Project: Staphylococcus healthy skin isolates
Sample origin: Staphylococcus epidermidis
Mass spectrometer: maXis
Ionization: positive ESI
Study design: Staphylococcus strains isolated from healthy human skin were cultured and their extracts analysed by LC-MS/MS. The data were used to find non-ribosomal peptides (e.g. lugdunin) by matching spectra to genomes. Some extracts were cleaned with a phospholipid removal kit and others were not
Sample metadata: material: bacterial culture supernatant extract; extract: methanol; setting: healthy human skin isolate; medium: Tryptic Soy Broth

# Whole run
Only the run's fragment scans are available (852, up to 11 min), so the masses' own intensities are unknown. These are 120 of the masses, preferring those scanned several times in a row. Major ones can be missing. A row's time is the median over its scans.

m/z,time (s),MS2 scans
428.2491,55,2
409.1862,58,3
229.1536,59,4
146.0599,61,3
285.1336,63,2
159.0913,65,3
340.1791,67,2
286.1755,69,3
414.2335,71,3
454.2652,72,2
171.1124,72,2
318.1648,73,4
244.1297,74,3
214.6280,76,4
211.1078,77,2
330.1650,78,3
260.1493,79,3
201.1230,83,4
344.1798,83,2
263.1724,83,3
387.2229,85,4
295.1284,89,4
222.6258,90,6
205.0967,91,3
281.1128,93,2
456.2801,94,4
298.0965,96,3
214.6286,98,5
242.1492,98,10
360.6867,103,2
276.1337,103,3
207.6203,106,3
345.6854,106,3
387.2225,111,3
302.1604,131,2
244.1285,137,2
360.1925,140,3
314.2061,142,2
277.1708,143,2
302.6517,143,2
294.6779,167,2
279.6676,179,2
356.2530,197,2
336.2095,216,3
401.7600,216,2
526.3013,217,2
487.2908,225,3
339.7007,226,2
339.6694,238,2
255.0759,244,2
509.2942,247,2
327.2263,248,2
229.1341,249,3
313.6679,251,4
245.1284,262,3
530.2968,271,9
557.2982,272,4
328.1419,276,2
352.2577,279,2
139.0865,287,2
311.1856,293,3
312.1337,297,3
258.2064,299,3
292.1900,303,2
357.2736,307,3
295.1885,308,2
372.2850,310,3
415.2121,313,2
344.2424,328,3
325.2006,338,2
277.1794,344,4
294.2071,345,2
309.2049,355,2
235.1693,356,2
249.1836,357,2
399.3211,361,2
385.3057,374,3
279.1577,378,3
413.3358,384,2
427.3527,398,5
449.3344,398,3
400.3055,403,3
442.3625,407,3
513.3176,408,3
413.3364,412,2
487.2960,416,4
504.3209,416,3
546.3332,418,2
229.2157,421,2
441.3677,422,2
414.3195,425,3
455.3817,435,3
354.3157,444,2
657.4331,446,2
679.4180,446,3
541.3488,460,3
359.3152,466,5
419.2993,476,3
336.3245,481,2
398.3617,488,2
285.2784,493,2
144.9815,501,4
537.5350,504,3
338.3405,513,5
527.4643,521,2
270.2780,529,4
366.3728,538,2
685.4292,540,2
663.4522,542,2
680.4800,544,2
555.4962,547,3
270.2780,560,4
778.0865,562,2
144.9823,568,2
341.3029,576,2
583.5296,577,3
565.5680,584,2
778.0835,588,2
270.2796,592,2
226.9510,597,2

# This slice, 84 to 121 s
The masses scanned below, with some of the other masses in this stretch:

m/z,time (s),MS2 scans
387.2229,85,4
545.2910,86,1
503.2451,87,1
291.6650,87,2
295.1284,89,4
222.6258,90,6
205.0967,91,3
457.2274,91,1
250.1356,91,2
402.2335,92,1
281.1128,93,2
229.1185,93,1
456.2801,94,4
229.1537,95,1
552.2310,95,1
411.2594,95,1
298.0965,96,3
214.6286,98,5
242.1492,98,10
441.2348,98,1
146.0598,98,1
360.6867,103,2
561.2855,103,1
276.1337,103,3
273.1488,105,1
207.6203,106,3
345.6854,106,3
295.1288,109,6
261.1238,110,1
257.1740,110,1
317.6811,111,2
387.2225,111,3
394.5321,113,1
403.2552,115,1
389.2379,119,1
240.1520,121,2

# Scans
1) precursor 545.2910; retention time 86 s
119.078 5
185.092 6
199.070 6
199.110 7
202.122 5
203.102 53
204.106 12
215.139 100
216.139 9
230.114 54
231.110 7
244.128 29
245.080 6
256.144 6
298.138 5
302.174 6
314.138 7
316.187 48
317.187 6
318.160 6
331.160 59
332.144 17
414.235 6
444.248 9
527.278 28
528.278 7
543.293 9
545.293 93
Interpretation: C23H41N6O9+; most likely C23H40N6O9 as [M+H]+. No structure assigned.
Structure candidates for C23H40N6O9 [M+H]+, most likely first: CC(C)C(NC(=O)C1CCCN1C(=O)C(NC(=O)C(CCC(N)=O)NC(=O)C(N)C(C)O)C(C)O)C(=O)O (in silico) 11% | CCC(C)C(N)C(=O)NC(C(=O)NC(C(=O)NC(CC(N)=O)C(=O)N1CCCC1C(=O)O)C(C)O)C(C)O 9% | something else 80%
Assigned peaks: 545.293 C23H41N6O9+ (precursor) | 527.278 C23H39N6O8+ loss of H2O | 414.235 C18H32N5O6+ | 318.160 C8H24N5O8+ | 317.187 C18H25N2O3+ | 314.138 C13H20N3O6+ | 256.144 C15H18N3O+ | 244.128 C10H18N3O4+ | 230.114 C9H16N3O4+ | 216.139 C14H18NO+ | 215.139 C10H19N2O3+ | 202.122 C13H16NO+ | 199.070 C8H11N2O4+ | 185.092 C8H13N2O3+

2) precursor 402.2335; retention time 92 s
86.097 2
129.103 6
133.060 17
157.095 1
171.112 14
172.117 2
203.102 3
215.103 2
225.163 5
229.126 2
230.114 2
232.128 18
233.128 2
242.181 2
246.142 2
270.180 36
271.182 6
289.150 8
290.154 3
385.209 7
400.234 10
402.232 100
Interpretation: C17H32N5O6+; most likely C17H31N5O6 as [M+H]+. No structure assigned.
Structure candidates for C17H31N5O6 [M+H]+, most likely first: CCC(C)C(N)C(=O)NCC(=O)NC(C(=O)NC(CC(N)=O)C(=O)O)C(C)C (in silico) 7% | CC(C)CC(N)C(=O)NCC(=O)NC(C(=O)NC(CC(N)=O)C(=O)O)C(C)C (in silico) 5% | something else 88%
Assigned peaks: 402.232 C17H32N5O6+ (precursor) | 385.209 C17H29N4O6+ loss of NH3 | 289.150 C11H21N4O5+ | 270.180 C13H24N3O3+ | 246.142 C10H20N3O4+ | 232.128 C9H18N3O4+ | 230.114 C9H16N3O4+ | 215.103 C9H15N2O4+ | 203.102 C8H15N2O4+ | 171.112 C8H15N2O2+ | 133.060 C4H9N2O3+ | 129.103 C6H13N2O+ | 86.097 C5H12N+

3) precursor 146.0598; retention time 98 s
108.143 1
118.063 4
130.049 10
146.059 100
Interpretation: Tentative composition C9H8NO+.

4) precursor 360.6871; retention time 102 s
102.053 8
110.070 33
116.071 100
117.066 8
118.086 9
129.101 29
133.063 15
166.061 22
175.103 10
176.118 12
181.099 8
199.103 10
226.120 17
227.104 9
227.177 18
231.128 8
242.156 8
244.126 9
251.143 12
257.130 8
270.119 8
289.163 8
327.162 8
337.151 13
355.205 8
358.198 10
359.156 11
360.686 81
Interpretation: Fragments with one fitting formula: 118.086 C5H12NO2+, 116.071 C5H10NO2+, 102.053 C4H8NO2+.

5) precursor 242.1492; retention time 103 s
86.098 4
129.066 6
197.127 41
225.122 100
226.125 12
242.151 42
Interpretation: Likely CC(C)CC1NC(=O)C(CCC(N)=O)NC1=O or a close isomer (C11H19N3O3, [M+H]+).
Assigned peaks: 242.151 C11H20N3O3+ (precursor) | 225.122 C11H17N2O3+ loss of NH3 | 197.127 C10H17N2O2+ loss of CH3NO | 129.066 C5H9N2O2+

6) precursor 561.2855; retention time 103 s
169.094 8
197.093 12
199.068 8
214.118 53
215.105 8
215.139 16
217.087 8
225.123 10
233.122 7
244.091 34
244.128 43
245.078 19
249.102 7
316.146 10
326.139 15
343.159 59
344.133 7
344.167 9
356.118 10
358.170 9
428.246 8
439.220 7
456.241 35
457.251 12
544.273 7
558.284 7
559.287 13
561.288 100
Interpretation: C23H41N6O10+; most likely C23H40N6O10 as [M+H]+. No structure assigned.
Assigned peaks: 561.288 C23H41N6O10+ (precursor) | 456.241 C20H34N5O7+ | 439.220 C20H31N4O7+ | 356.118 C13H18N5O7+ | 249.102 C16H13N2O+ | 233.122 C8H17N4O4+ | 225.123 C11H17N2O3+ | 215.139 C10H19N2O3+ | 214.118 C9H16N3O3+ | 197.093 C9H13N2O3+

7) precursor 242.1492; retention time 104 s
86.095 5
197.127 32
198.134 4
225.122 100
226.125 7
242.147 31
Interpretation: Likely CC(C)CC1NC(=O)C(CCC(N)=O)NC1=O or a close isomer (C11H19N3O3, [M+H]+).
Assigned peaks: 242.147 C11H20N3O3+ (precursor) | 225.122 C11H17N2O3+ loss of NH3 | 197.127 C10H17N2O2+ loss of CH3NO | 86.095 C5H12N+

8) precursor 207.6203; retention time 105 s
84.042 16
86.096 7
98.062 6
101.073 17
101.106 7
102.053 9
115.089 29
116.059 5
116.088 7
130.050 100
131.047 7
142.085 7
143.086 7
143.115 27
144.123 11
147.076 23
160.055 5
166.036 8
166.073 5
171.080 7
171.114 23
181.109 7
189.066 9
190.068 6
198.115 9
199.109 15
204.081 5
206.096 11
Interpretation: Unassigned.

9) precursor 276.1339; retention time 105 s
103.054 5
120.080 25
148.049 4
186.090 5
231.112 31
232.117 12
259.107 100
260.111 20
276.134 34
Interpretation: Tentative composition C14H18N3O3+.
Structure candidates for C14H17N3O3 [M+H]+, most likely first: Cyclo(S-Phe-S-Gln), NC(=O)CCC1NC(=O)C(Cc2ccccc2)NC1=O 45% | something else 55%
Assigned peaks: 276.134 C14H18N3O3+ (precursor) | 259.107 C14H15N2O3+ loss of NH3 | 231.112 C13H15N2O2+ loss of CH3NO | 186.090 C12H12NO+ loss of C2H6N2O2 | 148.049 C7H6N3O+ | 120.080 C8H10N+ | 103.054 C8H7+

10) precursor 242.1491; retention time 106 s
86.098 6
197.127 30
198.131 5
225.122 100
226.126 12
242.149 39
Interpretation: Likely CC(C)CC1NC(=O)C(CCC(N)=O)NC1=O or a close isomer (C11H19N3O3, [M+H]+).
Assigned peaks: 242.149 C11H20N3O3+ (precursor) | 225.122 C11H17N2O3+ loss of NH3 | 197.127 C10H17N2O2+ loss of CH3NO | 86.098 C5H12N+

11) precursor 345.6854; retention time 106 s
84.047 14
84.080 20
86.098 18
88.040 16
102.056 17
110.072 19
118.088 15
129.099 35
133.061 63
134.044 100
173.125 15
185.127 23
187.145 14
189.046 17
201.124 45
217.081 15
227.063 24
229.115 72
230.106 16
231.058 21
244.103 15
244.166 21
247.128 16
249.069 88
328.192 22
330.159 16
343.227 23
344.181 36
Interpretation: Fragments with one fitting formula: 118.088 C5H12NO2+, 102.056 C4H8NO2+, 88.040 C3H6NO2+, 86.098 C5H12N+, 84.080 C5H10N+.

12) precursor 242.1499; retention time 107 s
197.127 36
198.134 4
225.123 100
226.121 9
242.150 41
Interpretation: Likely CC(C)CC1NC(=O)C(CCC(N)=O)NC1=O or a close isomer (C11H19N3O3, [M+H]+).
Assigned peaks: 242.150 C11H20N3O3+ (precursor) | 226.121 C10H16N3O3+ loss of CH4 | 225.123 C11H17N2O3+ loss of NH3 | 197.127 C10H17N2O2+ loss of CH3NO

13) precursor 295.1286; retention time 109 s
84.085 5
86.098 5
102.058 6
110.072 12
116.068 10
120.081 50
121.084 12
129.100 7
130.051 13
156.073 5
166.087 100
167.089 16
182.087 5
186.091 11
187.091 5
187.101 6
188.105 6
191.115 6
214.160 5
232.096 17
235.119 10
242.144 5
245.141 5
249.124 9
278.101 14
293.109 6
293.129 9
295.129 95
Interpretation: [M+H]+ of C14H18N2O5; best candidate, uncertain: Glutamylphenylalanine, NC(CCC(=O)NC(Cc1ccccc1)C(=O)O)C(=O)O. Class: Carboxylic acids and derivatives.
Structure candidates for C14H18N2O5 [M+H]+, most likely first: Glutamylphenylalanine, NC(CCC(=O)NC(Cc1ccccc1)C(=O)O)C(=O)O 58% | something else 42%
Assigned peaks: 295.129 C14H19N2O5+ (precursor) | 278.101 C14H16NO5+ loss of NH3 | 249.124 C13H17N2O3+ loss of CH2O2 | 232.096 C13H14NO3+ loss of CH5NO2 | 188.105 C12H14NO+ | 186.091 C12H12NO+ | 166.087 C9H12NO2+ | 130.051 C5H8NO3+ | 120.081 C8H10N+ | 86.098 C5H12N+

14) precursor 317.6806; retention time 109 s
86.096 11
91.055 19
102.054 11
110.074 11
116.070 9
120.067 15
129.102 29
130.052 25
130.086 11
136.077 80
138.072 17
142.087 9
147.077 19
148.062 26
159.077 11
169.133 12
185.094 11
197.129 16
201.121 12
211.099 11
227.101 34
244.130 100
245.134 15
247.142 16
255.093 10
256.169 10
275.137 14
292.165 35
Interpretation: Fragments with one fitting formula: 116.070 C5H10NO2+, 102.054 C4H8NO2+, 86.096 C5H12N+.

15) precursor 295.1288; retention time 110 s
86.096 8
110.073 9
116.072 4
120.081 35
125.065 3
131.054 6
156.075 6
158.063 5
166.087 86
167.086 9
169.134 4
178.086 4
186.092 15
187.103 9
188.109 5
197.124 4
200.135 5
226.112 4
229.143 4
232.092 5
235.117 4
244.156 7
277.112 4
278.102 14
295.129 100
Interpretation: [M+H]+ of C14H18N2O5; best candidate, uncertain: Glutamylphenylalanine, NC(CCC(=O)NC(Cc1ccccc1)C(=O)O)C(=O)O. Class: Carboxylic acids and derivatives.
Structure candidates for C14H18N2O5 [M+H]+, most likely first: Glutamylphenylalanine, NC(CCC(=O)NC(Cc1ccccc1)C(=O)O)C(=O)O 58% | something else 42%
Assigned peaks: 295.129 C14H19N2O5+ (precursor) | 278.102 C14H16NO5+ loss of NH3 | 186.092 C12H12NO+ | 178.086 C10H12NO2+ | 167.086 C13H11+ | 166.087 C9H12NO2+ | 120.081 C8H10N+ | 116.072 C5H10NO2+ | 86.096 C5H12N+

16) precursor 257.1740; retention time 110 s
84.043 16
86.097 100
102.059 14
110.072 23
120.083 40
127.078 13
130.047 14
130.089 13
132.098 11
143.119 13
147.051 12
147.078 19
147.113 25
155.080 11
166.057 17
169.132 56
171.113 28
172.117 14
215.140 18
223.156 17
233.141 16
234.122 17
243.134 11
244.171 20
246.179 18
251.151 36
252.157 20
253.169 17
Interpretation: Fragments with one fitting formula: 86.097 C5H12N+.

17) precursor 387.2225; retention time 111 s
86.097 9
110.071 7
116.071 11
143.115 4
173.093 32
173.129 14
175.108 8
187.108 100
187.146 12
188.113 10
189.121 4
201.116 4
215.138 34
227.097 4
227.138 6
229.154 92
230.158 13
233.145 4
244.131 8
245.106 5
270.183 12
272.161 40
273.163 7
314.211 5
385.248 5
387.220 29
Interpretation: C17H31N4O6+; most likely C17H30N4O6 as [M+H]+. No structure assigned.
Assigned peaks: 387.220 C17H31N4O6+ (precursor) | 314.211 C15H28N3O4+ loss of C2H3NO2 | 272.161 C12H22N3O4+ | 270.183 C13H24N3O3+ | 229.154 C11H21N2O3+ | 227.138 C11H19N2O3+ | 227.097 C5H15N4O6+ | 215.138 C10H19N2O3+ | 187.108 C8H15N2O3+ | 175.108 C7H15N2O3+ | 173.129 C8H17N2O2+ | 173.093 C7H13N2O3+ | 116.071 C5H10NO2+ | 110.071 C5H8N3+ | 86.097 C5H12N+

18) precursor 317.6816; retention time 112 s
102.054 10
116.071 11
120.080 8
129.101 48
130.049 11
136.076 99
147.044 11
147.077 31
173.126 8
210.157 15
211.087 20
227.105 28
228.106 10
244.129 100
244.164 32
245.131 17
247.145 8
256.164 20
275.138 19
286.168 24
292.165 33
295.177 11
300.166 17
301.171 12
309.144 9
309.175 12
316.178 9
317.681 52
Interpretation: Fragments with one fitting formula: 116.071 C5H10NO2+, 102.054 C4H8NO2+.

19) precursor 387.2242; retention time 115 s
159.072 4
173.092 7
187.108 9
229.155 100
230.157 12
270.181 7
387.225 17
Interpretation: C17H31N4O6+; most likely C17H30N4O6 as [M+H]+. No structure assigned.
Assigned peaks: 387.225 C17H31N4O6+ (precursor) | 270.181 C13H24N3O3+ | 229.155 C11H21N2O3+ | 187.108 C8H15N2O3+ | 173.092 C7H13N2O3+

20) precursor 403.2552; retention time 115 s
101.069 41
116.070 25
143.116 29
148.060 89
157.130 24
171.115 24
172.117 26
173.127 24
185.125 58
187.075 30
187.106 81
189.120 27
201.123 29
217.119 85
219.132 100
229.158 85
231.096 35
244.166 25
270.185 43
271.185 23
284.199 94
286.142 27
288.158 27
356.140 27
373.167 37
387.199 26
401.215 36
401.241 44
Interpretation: C18H35N4O6+; most likely C18H34N4O6 as [M+H]+. No structure assigned. This scan alone may not settle the call.
Assigned peaks: 231.096 C9H15N2O5+ | 229.158 C16H21O+ | 219.132 C9H19N2O4+ | 201.123 C9H17N2O3+ | 187.106 C8H15N2O3+ | 187.075 C12H11O2+ | 173.127 C8H17N2O2+ | 171.115 C13H15+ | 148.060 C5H10NO4+ | 143.116 C7H15N2O+ | 116.070 C5H10NO2+ | 101.069 C4H9N2O+

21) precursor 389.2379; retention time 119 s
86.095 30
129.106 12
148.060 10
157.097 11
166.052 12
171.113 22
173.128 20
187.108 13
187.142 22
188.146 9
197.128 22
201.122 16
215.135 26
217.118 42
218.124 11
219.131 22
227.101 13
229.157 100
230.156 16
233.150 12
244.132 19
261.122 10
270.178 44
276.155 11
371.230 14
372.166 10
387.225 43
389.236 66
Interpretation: C17H33N4O6+; most likely C17H32N4O6 as [M+H]+. No structure assigned. This scan alone may not settle the call.
Assigned peaks: 389.236 C17H33N4O6+ (precursor) | 371.230 C17H31N4O5+ loss of H2O | 276.155 C11H22N3O5+ | 270.178 C13H24N3O3+ | 261.122 C14H17N2O3+ | 233.150 C10H21N2O4+ | 230.156 C15H20NO+ | 227.101 C10H15N2O4+ | 219.131 C9H19N2O4+ | 217.118 C9H17N2O4+ | 201.122 C9H17N2O3+ | 197.128 C10H17N2O2+ | 187.142 C9H19N2O2+ | 187.108 C8H15N2O3+ | 173.128 C8H17N2O2+ | 171.113 C8H15N2O2+ | 157.097 C7H13N2O2+ | 148.060 C5H10NO4+ | 86.095 C5H12N+

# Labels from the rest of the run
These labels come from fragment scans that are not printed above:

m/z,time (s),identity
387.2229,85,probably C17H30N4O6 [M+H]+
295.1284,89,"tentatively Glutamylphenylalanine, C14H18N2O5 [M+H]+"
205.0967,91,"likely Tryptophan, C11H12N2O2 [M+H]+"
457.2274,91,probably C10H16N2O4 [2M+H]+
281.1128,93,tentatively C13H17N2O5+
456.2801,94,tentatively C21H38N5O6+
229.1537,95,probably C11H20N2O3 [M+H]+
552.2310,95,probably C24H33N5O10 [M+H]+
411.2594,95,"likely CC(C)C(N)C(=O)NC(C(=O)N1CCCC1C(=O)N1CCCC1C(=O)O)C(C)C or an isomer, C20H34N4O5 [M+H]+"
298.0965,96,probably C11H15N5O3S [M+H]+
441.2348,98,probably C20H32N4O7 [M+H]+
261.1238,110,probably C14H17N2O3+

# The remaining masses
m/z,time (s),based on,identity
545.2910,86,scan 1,probably C23H40N6O9 [M+H]+
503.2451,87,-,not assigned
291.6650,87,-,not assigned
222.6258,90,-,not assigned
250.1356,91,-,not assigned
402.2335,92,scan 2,probably C17H31N5O6 [M+H]+
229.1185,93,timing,probably [M+H]+ of the molecule that gives 457.2274 (C10H16N2O4)
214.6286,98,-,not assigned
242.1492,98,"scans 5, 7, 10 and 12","likely CC(C)CC1NC(=O)C(CCC(N)=O)NC1=O or an isomer, C11H19N3O3 [M+H]+"
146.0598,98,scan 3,tentatively C9H8NO+
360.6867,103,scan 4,not assigned
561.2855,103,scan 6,probably C23H40N6O10 [M+H]+
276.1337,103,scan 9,tentatively C14H18N3O3+
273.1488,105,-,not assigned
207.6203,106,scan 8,not assigned
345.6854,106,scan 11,not assigned
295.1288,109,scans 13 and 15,"tentatively Glutamylphenylalanine, C14H18N2O5 [M+H]+"
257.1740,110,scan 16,not assigned
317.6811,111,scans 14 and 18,not assigned
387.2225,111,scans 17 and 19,probably C17H30N4O6 [M+H]+
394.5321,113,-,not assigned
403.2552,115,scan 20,probably C18H34N4O6 [M+H]+
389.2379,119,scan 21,probably C17H32N4O6 [M+H]+
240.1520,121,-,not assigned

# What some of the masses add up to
- At 91 s, 2 masses probably come from one molecule, C10H16N2O4: 457.2274 [2M+H]+ and 229.1185 [M+H]+.